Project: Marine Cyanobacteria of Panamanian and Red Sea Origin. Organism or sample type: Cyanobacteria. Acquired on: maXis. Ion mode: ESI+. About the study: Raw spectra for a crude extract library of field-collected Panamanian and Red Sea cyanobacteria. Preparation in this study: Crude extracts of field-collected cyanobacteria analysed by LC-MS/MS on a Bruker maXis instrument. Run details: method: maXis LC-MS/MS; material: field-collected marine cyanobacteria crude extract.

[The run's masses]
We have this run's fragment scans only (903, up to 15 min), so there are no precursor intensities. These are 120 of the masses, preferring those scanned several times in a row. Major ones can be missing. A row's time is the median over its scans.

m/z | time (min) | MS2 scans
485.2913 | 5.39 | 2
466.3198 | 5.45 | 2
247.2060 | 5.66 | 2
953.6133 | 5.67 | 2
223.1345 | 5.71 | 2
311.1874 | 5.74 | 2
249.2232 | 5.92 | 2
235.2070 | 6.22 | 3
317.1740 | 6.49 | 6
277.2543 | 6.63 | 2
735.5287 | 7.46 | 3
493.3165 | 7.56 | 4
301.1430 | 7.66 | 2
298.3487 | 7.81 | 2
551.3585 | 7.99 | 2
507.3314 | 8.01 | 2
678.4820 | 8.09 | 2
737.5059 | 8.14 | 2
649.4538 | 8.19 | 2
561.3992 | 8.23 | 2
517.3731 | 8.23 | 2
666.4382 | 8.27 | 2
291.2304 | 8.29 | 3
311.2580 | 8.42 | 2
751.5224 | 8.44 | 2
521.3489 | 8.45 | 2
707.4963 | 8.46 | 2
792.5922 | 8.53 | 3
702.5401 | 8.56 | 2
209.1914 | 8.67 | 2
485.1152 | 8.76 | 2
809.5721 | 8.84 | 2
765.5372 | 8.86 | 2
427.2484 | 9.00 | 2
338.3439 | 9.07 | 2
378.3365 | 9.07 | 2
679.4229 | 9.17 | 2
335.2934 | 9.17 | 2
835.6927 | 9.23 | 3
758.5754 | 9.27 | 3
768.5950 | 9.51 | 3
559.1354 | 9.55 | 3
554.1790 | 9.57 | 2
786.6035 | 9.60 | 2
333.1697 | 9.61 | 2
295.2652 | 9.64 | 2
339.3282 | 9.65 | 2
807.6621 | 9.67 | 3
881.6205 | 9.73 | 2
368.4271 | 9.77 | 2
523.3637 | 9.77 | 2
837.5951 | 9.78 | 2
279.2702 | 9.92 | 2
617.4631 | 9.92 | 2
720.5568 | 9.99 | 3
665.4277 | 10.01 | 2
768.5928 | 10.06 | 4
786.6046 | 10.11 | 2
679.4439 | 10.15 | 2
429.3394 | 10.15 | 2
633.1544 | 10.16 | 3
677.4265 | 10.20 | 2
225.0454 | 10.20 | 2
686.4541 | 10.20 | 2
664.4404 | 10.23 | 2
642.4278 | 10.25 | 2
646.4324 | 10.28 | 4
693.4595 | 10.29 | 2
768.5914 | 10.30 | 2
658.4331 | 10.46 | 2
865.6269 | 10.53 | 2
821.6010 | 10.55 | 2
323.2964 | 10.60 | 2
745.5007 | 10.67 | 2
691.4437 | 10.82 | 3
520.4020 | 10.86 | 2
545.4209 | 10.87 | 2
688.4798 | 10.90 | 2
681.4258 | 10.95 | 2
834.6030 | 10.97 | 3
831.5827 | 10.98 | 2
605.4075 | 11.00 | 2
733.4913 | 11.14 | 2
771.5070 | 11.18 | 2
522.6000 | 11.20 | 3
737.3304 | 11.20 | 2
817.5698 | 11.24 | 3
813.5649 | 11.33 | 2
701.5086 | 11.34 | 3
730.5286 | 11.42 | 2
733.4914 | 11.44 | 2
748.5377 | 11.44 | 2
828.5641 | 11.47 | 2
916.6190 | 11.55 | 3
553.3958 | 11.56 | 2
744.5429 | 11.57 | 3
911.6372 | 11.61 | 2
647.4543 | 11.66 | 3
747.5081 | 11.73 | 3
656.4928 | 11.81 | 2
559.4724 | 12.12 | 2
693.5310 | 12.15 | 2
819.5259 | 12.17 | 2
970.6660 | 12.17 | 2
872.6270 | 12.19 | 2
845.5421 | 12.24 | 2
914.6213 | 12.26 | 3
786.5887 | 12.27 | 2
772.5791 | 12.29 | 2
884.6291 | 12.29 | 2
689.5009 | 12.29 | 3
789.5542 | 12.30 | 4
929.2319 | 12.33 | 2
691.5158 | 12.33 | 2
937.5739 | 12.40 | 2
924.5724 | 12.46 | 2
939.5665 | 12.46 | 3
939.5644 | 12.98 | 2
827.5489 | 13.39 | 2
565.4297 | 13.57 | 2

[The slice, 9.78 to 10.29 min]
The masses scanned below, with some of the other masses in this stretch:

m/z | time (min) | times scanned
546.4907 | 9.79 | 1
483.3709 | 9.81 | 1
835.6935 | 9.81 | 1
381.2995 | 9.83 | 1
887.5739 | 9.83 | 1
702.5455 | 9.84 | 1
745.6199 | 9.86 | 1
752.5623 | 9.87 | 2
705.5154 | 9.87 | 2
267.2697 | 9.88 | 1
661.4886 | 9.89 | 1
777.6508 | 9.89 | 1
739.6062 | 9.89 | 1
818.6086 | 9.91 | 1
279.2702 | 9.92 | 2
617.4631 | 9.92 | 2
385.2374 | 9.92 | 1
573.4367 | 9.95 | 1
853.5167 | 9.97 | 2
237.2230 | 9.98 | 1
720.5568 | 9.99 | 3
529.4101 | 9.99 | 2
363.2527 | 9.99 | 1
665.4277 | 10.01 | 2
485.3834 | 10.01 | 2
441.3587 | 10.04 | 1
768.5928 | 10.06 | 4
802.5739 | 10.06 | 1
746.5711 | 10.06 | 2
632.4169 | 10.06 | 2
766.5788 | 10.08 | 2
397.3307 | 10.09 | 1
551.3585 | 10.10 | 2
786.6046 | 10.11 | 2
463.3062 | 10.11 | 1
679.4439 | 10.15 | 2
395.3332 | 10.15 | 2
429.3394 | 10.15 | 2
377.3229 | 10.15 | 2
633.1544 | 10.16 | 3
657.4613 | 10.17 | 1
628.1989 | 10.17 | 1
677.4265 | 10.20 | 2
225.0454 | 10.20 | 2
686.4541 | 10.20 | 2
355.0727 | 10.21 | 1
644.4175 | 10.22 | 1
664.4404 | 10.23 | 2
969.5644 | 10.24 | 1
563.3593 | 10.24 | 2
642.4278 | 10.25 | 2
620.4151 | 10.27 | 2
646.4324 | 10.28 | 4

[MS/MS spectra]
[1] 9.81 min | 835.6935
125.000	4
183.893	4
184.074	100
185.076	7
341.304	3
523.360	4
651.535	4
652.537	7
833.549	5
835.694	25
The ion is C46H96N2O8P+. Estimated probability 0.98. Class: Glycerophospholipids.
Fragment ions:
- 651.535 = C36H76O7P+ loss of C10H20N2O
- 835.694 = C46H96N2O8P+ (precursor)

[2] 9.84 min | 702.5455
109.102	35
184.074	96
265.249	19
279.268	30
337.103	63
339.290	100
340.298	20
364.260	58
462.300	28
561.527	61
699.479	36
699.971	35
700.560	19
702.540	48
Tentative composition C39H77NO7P+. Estimated probability 0.75. Class: Glycerophospholipids.
Fragment ions:
- 109.102 = C8H13+
- 279.268 = C19H35O+
- 339.290 = C21H39O3+
- 340.298 = C24H38N+
- 462.300 = C23H45NO6P+
- 561.527 = C37H69O3+ loss of C2H8NO4P
- 702.540 = C39H77NO7P+ (precursor)

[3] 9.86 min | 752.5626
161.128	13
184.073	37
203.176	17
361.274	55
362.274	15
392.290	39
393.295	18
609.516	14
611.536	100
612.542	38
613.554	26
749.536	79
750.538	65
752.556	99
Tentative composition C43H79NO7P+. Estimated probability 0.75. Class: Glycerophospholipids.
Fragment ions:
- 184.073 = C5H15NO4P+
- 361.274 = C23H37O3+
- 611.536 = C41H71O3+ loss of C2H8NO4P
- 752.556 = C43H79NO7P+ (precursor)

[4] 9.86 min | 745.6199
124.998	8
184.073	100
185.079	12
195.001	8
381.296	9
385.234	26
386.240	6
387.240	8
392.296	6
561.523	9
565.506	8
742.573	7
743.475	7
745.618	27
Probably SM 37:1;O2, C42H85N2O6P, as [M+H]+. Estimated probability 0.75.
Fragment ions:
- 124.998 = C4HN2O3+
- 184.073 = C5H15NO4P+
- 745.618 = C42H86N2O6P+ (precursor)

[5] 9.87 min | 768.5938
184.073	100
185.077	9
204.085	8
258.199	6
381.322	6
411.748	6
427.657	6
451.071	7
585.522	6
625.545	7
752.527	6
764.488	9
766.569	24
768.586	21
Tentatively the lipid PC O-36:4 (C44H82NO7P, [M+H]+). Estimated probability 0.65.
Fragment ions:
- 184.073 = C5H15NO4P+
- 768.586 = C44H83NO7P+ (precursor)

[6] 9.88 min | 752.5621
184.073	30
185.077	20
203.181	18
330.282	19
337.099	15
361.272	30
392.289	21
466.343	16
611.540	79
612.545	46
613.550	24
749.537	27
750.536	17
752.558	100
Tentative composition C43H79NO7P+. Estimated probability 0.75. Class: Glycerophospholipids.
Fragment ions:
- 184.073 = C5H15NO4P+
- 203.181 = C15H23+
- 330.282 = C22H36NO+
- 361.272 = C23H37O3+
- 392.289 = C20H43NO4P+
- 466.343 = C27H49NO3P+
- 611.540 = C41H71O3+ loss of C2H8NO4P
- 612.545 = C37H75NO3P+ loss of C6H4O4
- 752.558 = C43H79NO7P+ (precursor)

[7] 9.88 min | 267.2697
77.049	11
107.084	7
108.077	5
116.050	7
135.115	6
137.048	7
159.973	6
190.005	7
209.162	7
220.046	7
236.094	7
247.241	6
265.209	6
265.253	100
Tentative composition C18H35O+.

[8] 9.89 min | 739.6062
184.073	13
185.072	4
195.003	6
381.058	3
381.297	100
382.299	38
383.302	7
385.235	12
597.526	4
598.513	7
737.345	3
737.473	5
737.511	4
The ion is C42H84NaO8+. Estimated probability 0.96.
Fragment ions:
- 597.526 = C40H69O3+

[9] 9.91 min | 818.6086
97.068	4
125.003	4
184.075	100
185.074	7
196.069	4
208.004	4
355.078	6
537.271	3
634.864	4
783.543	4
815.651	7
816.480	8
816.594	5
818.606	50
Probably PC O-40:7, C48H84NO7P, as [M+H]+. Estimated probability 0.83.

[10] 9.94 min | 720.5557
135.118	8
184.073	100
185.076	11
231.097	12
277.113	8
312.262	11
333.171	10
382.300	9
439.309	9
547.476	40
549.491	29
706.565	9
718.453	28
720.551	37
Probably PC 31:0, C39H78NO8P, as [M+H]+. Estimated probability 0.79.
Fragment ions:
- 135.118 = C10H15+
- 184.073 = C5H15NO4P+
- 231.097 = C7H20O6P+
- 549.491 = C35H65O4+
- 720.551 = C39H79NO8P+ (precursor)

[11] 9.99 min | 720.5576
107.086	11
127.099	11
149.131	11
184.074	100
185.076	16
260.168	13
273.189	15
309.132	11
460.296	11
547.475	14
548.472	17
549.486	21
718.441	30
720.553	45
Probably PC 31:0, C39H78NO8P, as [M+H]+. Estimated probability 0.75.
Fragment ions:
- 107.086 = C8H11+
- 149.131 = C11H17+
- 549.486 = C35H65O4+
- 720.553 = C39H79NO8P+ (precursor)

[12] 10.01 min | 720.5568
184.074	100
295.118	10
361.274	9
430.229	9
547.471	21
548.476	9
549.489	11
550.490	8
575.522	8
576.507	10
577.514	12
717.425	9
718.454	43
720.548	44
Probably PC 31:0, C39H78NO8P, as [M+H]+. Estimated probability 0.75.
Fragment ions:
- 361.274 = C23H37O3+
- 549.489 = C35H65O4+
- 576.507 = C33H71NO4P+ loss of C6H8O4
- 720.548 = C39H79NO8P+ (precursor)

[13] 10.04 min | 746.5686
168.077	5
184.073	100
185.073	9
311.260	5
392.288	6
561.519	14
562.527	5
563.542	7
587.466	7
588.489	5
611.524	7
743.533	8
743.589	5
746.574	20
Ion C41H81NO8P+, likely [M+H]+ of C41H80NO8P; structure open. Estimated probability 0.91. Class: Glycerophospholipids.
Fragment ions:
- 168.077 = C5H15NO3P+
- 184.073 = C5H15NO4P+
- 311.260 = C19H35O3+
- 562.527 = C33H73NO3P+ loss of C8H8O5
- 563.542 = C37H71O3+ loss of C4H10NO5P
- 746.574 = C41H81NO8P+ (precursor)

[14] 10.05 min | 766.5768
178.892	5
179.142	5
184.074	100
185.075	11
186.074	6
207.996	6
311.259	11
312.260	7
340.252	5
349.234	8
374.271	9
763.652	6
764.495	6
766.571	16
Tentative composition C44H81NO7P+. Estimated probability 0.87. Class: Glycerophospholipids.
Fragment ions:
- 179.142 = C12H19O+
- 186.074 = C8H12NO4+
- 311.259 = C19H35O3+
- 349.234 = C21H33O4+
- 374.271 = C23H36NO3+
- 766.571 = C44H81NO7P+ (precursor)

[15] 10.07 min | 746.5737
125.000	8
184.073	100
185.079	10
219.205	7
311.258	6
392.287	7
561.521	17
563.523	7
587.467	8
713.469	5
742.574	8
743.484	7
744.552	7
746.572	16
Ion C41H81NO8P+, likely [M+H]+ of C41H80NO8P; structure open. Estimated probability 0.90. Class: Glycerophospholipids.
Fragment ions:
- 125.000 = C2H6O4P+
- 184.073 = C5H15NO4P+
- 311.258 = C19H35O3+
- 746.572 = C41H81NO8P+ (precursor)

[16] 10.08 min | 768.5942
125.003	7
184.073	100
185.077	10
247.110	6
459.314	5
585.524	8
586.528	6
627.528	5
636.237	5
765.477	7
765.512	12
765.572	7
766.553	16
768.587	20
Tentative composition C44H83NO7P+. Estimated probability 0.89. Class: Glycerophospholipids. This scan alone may not settle the call.
Fragment ions:
- 184.073 = C5H15NO4P+
- 585.524 = C39H69O3+ loss of C5H14NO4P
- 768.587 = C44H83NO7P+ (precursor)

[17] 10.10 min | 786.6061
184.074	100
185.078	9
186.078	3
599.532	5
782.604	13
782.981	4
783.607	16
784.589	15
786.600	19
The ion is C44H85NO8P+. Estimated probability 1.00. Class: Glycerophospholipids.

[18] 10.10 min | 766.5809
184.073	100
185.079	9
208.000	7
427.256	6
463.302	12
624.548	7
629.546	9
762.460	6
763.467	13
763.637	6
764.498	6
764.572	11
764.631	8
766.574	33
Tentative composition C44H81NO7P+. Estimated probability 0.82. Class: Glycerophospholipids.
Fragment ions:
- 184.073 = C5H15NO4P+
- 208.000 = C5H7NO6P+
- 624.548 = C38H75NO3P+ loss of C6H6O4
- 766.574 = C44H81NO7P+ (precursor)

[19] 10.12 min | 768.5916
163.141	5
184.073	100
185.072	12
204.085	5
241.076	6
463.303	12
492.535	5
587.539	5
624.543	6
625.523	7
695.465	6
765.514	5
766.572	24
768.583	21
Probably PC O-36:4, C44H82NO7P, as [M+H]+. Estimated probability 0.85.
Fragment ions:
- 184.073 = C5H15NO4P+
- 587.539 = C39H71O3+ loss of C5H12NO4P
- 624.543 = C38H75NO3P+ loss of C6H8O4
- 768.583 = C44H83NO7P+ (precursor)

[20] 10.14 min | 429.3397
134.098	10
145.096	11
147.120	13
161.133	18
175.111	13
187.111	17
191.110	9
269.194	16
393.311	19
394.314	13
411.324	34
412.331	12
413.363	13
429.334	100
Tentative composition C28H45O3+. Estimated probability 0.84.
Fragment ions:
- 161.133 = C12H17+
- 175.111 = C12H15O+
- 187.111 = C13H15O+
- 393.311 = C28H41O+ loss of 2 H2O
- 411.324 = C28H43O2+ loss of H2O
- 429.334 = C28H45O3+ (precursor)

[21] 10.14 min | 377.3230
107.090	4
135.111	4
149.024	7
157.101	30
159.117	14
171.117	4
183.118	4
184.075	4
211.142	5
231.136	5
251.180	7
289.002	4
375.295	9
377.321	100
Tentative composition C28H41+. This scan alone may not settle the call. Estimated probability 0.73.
Fragment ions:
- 157.101 = C12H13+
- 159.117 = C12H15+
- 171.117 = C13H15+
- 183.118 = C14H15+ loss of C14H26
- 251.180 = C19H23+ loss of C9H18
- 377.321 = C28H41+ (precursor)

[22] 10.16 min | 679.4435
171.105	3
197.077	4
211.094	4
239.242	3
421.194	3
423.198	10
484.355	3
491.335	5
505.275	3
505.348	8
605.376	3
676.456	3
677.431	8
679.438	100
Tentative composition C36H64NaO10+.
Fragment ions:
- 197.077 = C8H14NaO4+
- 211.094 = C9H16NaO4+
- 423.198 = C20H32NaO8+
- 505.275 = C26H42NaO8+ loss of C10H22O2
- 679.438 = C36H64NaO10+ (precursor)

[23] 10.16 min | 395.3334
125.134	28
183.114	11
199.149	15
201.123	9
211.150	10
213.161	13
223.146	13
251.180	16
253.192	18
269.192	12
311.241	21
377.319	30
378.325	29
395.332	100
Tentative composition C28H43O+. This ion alone may not settle the call. Estimated probability 0.52.
Fragment ions:
- 125.134 = C9H17+
- 199.149 = C15H19+ loss of C13H24O
- 211.150 = C16H19+ loss of C12H24O
- 223.146 = C17H19+ loss of C11H24O
- 251.180 = C19H23+ loss of C9H20O
- 269.192 = C19H25O+ loss of C9H18
- 377.319 = C28H41+ loss of H2O
- 395.332 = C28H43O+ (precursor)

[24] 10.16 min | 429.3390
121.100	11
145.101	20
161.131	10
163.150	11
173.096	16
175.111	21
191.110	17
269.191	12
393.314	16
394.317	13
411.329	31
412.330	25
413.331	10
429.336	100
Tentative composition C28H45O3+. Estimated probability 0.87.
Fragment ions:
- 121.100 = C9H13+
- 145.101 = C11H13+
- 161.131 = C12H17+
- 173.096 = C12H13O+
- 175.111 = C12H15O+
- 269.191 = C19H25O+ loss of C9H20O2
- 393.314 = C28H41O+ loss of 2 H2O
- 411.329 = C28H43O2+ loss of H2O
- 429.336 = C28H45O3+ (precursor)

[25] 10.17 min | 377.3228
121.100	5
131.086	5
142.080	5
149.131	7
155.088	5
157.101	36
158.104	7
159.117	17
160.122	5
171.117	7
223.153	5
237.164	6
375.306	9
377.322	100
Tentative composition C28H41+. Estimated probability 0.75.
Fragment ions:
- 121.100 = C9H13+
- 131.086 = C10H11+
- 149.131 = C11H17+
- 157.101 = C12H13+
- 159.117 = C12H15+
- 171.117 = C13H15+
- 237.164 = C18H21+ loss of C10H20
- 377.322 = C28H41+ (precursor)

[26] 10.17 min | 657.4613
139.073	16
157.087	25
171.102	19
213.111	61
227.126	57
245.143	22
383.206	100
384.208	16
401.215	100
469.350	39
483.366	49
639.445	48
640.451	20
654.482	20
Tentative composition C36H65O10+.
Fragment ions:
- 157.087 = C8H13O3+
- 171.102 = C9H15O3+
- 213.111 = C11H17O4+
- 227.126 = C12H19O4+
- 383.206 = C20H31O7+
- 401.215 = C20H33O8+
- 469.350 = C27H49O6+ loss of C9H16O4
- 483.366 = C28H51O6+ loss of C8H14O4
- 639.445 = C36H63O9+ loss of H2O

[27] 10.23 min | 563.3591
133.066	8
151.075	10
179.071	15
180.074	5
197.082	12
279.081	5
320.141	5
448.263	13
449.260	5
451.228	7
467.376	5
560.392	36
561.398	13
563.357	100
Tentative composition C30H52NaO8+. Estimated probability 0.71.
Fragment ions:
- 133.066 = C9H9O+
- 151.075 = C9H11O2+
- 179.071 = C10H11O3+
- 197.082 = C10H13O4+
- 451.228 = C22H36NaO8+ loss of C8H16
- 563.357 = C30H52NaO8+ (precursor)

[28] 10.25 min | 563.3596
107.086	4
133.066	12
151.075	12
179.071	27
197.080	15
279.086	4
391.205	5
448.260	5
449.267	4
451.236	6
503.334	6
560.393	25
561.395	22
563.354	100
Tentative composition C30H52NaO8+. This scan alone may not settle the call. Estimated probability 0.69.
Fragment ions:
- 107.086 = C8H11+
- 133.066 = C9H9O+
- 151.075 = C9H11O2+
- 179.071 = C10H11O3+
- 391.205 = C20H32NaO6+ loss of C10H20O2
- 503.334 = C28H48NaO6+ loss of C2H4O2
- 563.354 = C30H52NaO8+ (precursor)

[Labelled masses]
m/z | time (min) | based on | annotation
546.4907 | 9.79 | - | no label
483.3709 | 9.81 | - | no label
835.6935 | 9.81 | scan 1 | C46H96N2O8P+
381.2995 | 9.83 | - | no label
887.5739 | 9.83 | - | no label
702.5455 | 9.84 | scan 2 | tentatively C39H77NO7P+
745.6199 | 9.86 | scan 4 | likely SM 37:1;O2, C42H85N2O6P [M+H]+
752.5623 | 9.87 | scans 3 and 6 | tentatively C43H79NO7P+
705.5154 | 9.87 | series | probably a PEG-type polymer or detergent, in a series with steps of C2H4O
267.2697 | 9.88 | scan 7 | tentatively C18H35O+
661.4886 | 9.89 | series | probably a PEG-type polymer or detergent, in a series with steps of C2H4O
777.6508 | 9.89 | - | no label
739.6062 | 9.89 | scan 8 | C42H84NaO8+
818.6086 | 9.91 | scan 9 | likely PC O-40:7, C48H84NO7P [M+H]+
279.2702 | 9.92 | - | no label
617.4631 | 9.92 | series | probably a PEG-type polymer or detergent, in a series with steps of C2H4O
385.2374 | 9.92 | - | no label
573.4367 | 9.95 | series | probably a PEG-type polymer or detergent, in a series with steps of C2H4O
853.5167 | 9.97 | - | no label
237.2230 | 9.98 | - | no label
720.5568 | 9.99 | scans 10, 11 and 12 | likely PC 31:0, C39H78NO8P [M+H]+
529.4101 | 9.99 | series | probably a PEG-type polymer or detergent, in a series with steps of C2H4O
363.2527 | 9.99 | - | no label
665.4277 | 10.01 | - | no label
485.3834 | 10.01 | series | probably a PEG-type polymer or detergent, in a series with steps of C2H4O
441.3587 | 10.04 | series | probably a PEG-type polymer or detergent, in a series with steps of C2H4O
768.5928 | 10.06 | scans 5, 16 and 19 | likely PC O-36:4, C44H82NO7P [M+H]+
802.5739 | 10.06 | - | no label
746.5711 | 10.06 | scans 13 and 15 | probably C41H80NO8P [M+H]+
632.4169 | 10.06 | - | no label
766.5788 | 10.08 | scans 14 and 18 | tentatively C44H81NO7P+
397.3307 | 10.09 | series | probably a PEG-type polymer or detergent, in a series with steps of C2H4O
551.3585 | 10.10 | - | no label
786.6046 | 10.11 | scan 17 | C44H85NO8P+
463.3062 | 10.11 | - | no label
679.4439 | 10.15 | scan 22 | tentatively C36H64NaO10+
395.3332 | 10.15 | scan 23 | tentatively C28H43O+
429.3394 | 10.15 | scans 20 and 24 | tentatively C28H45O3+
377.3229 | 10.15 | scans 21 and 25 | tentatively C28H41+
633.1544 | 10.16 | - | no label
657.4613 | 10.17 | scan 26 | tentatively C36H65O10+
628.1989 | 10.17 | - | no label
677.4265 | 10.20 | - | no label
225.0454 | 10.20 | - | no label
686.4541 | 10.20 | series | probably a PEG-type polymer or detergent, in a series with steps of C2H4O
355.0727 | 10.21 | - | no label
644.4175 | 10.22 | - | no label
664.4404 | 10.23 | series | probably a PEG-type polymer or detergent, in a series with steps of C2H4O
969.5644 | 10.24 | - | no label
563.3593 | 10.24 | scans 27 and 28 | tentatively C30H52NaO8+
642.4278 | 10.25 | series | probably a PEG-type polymer or detergent, in a series with steps of C2H4O
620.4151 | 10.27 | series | probably a PEG-type polymer or detergent, in a series with steps of C2H4O
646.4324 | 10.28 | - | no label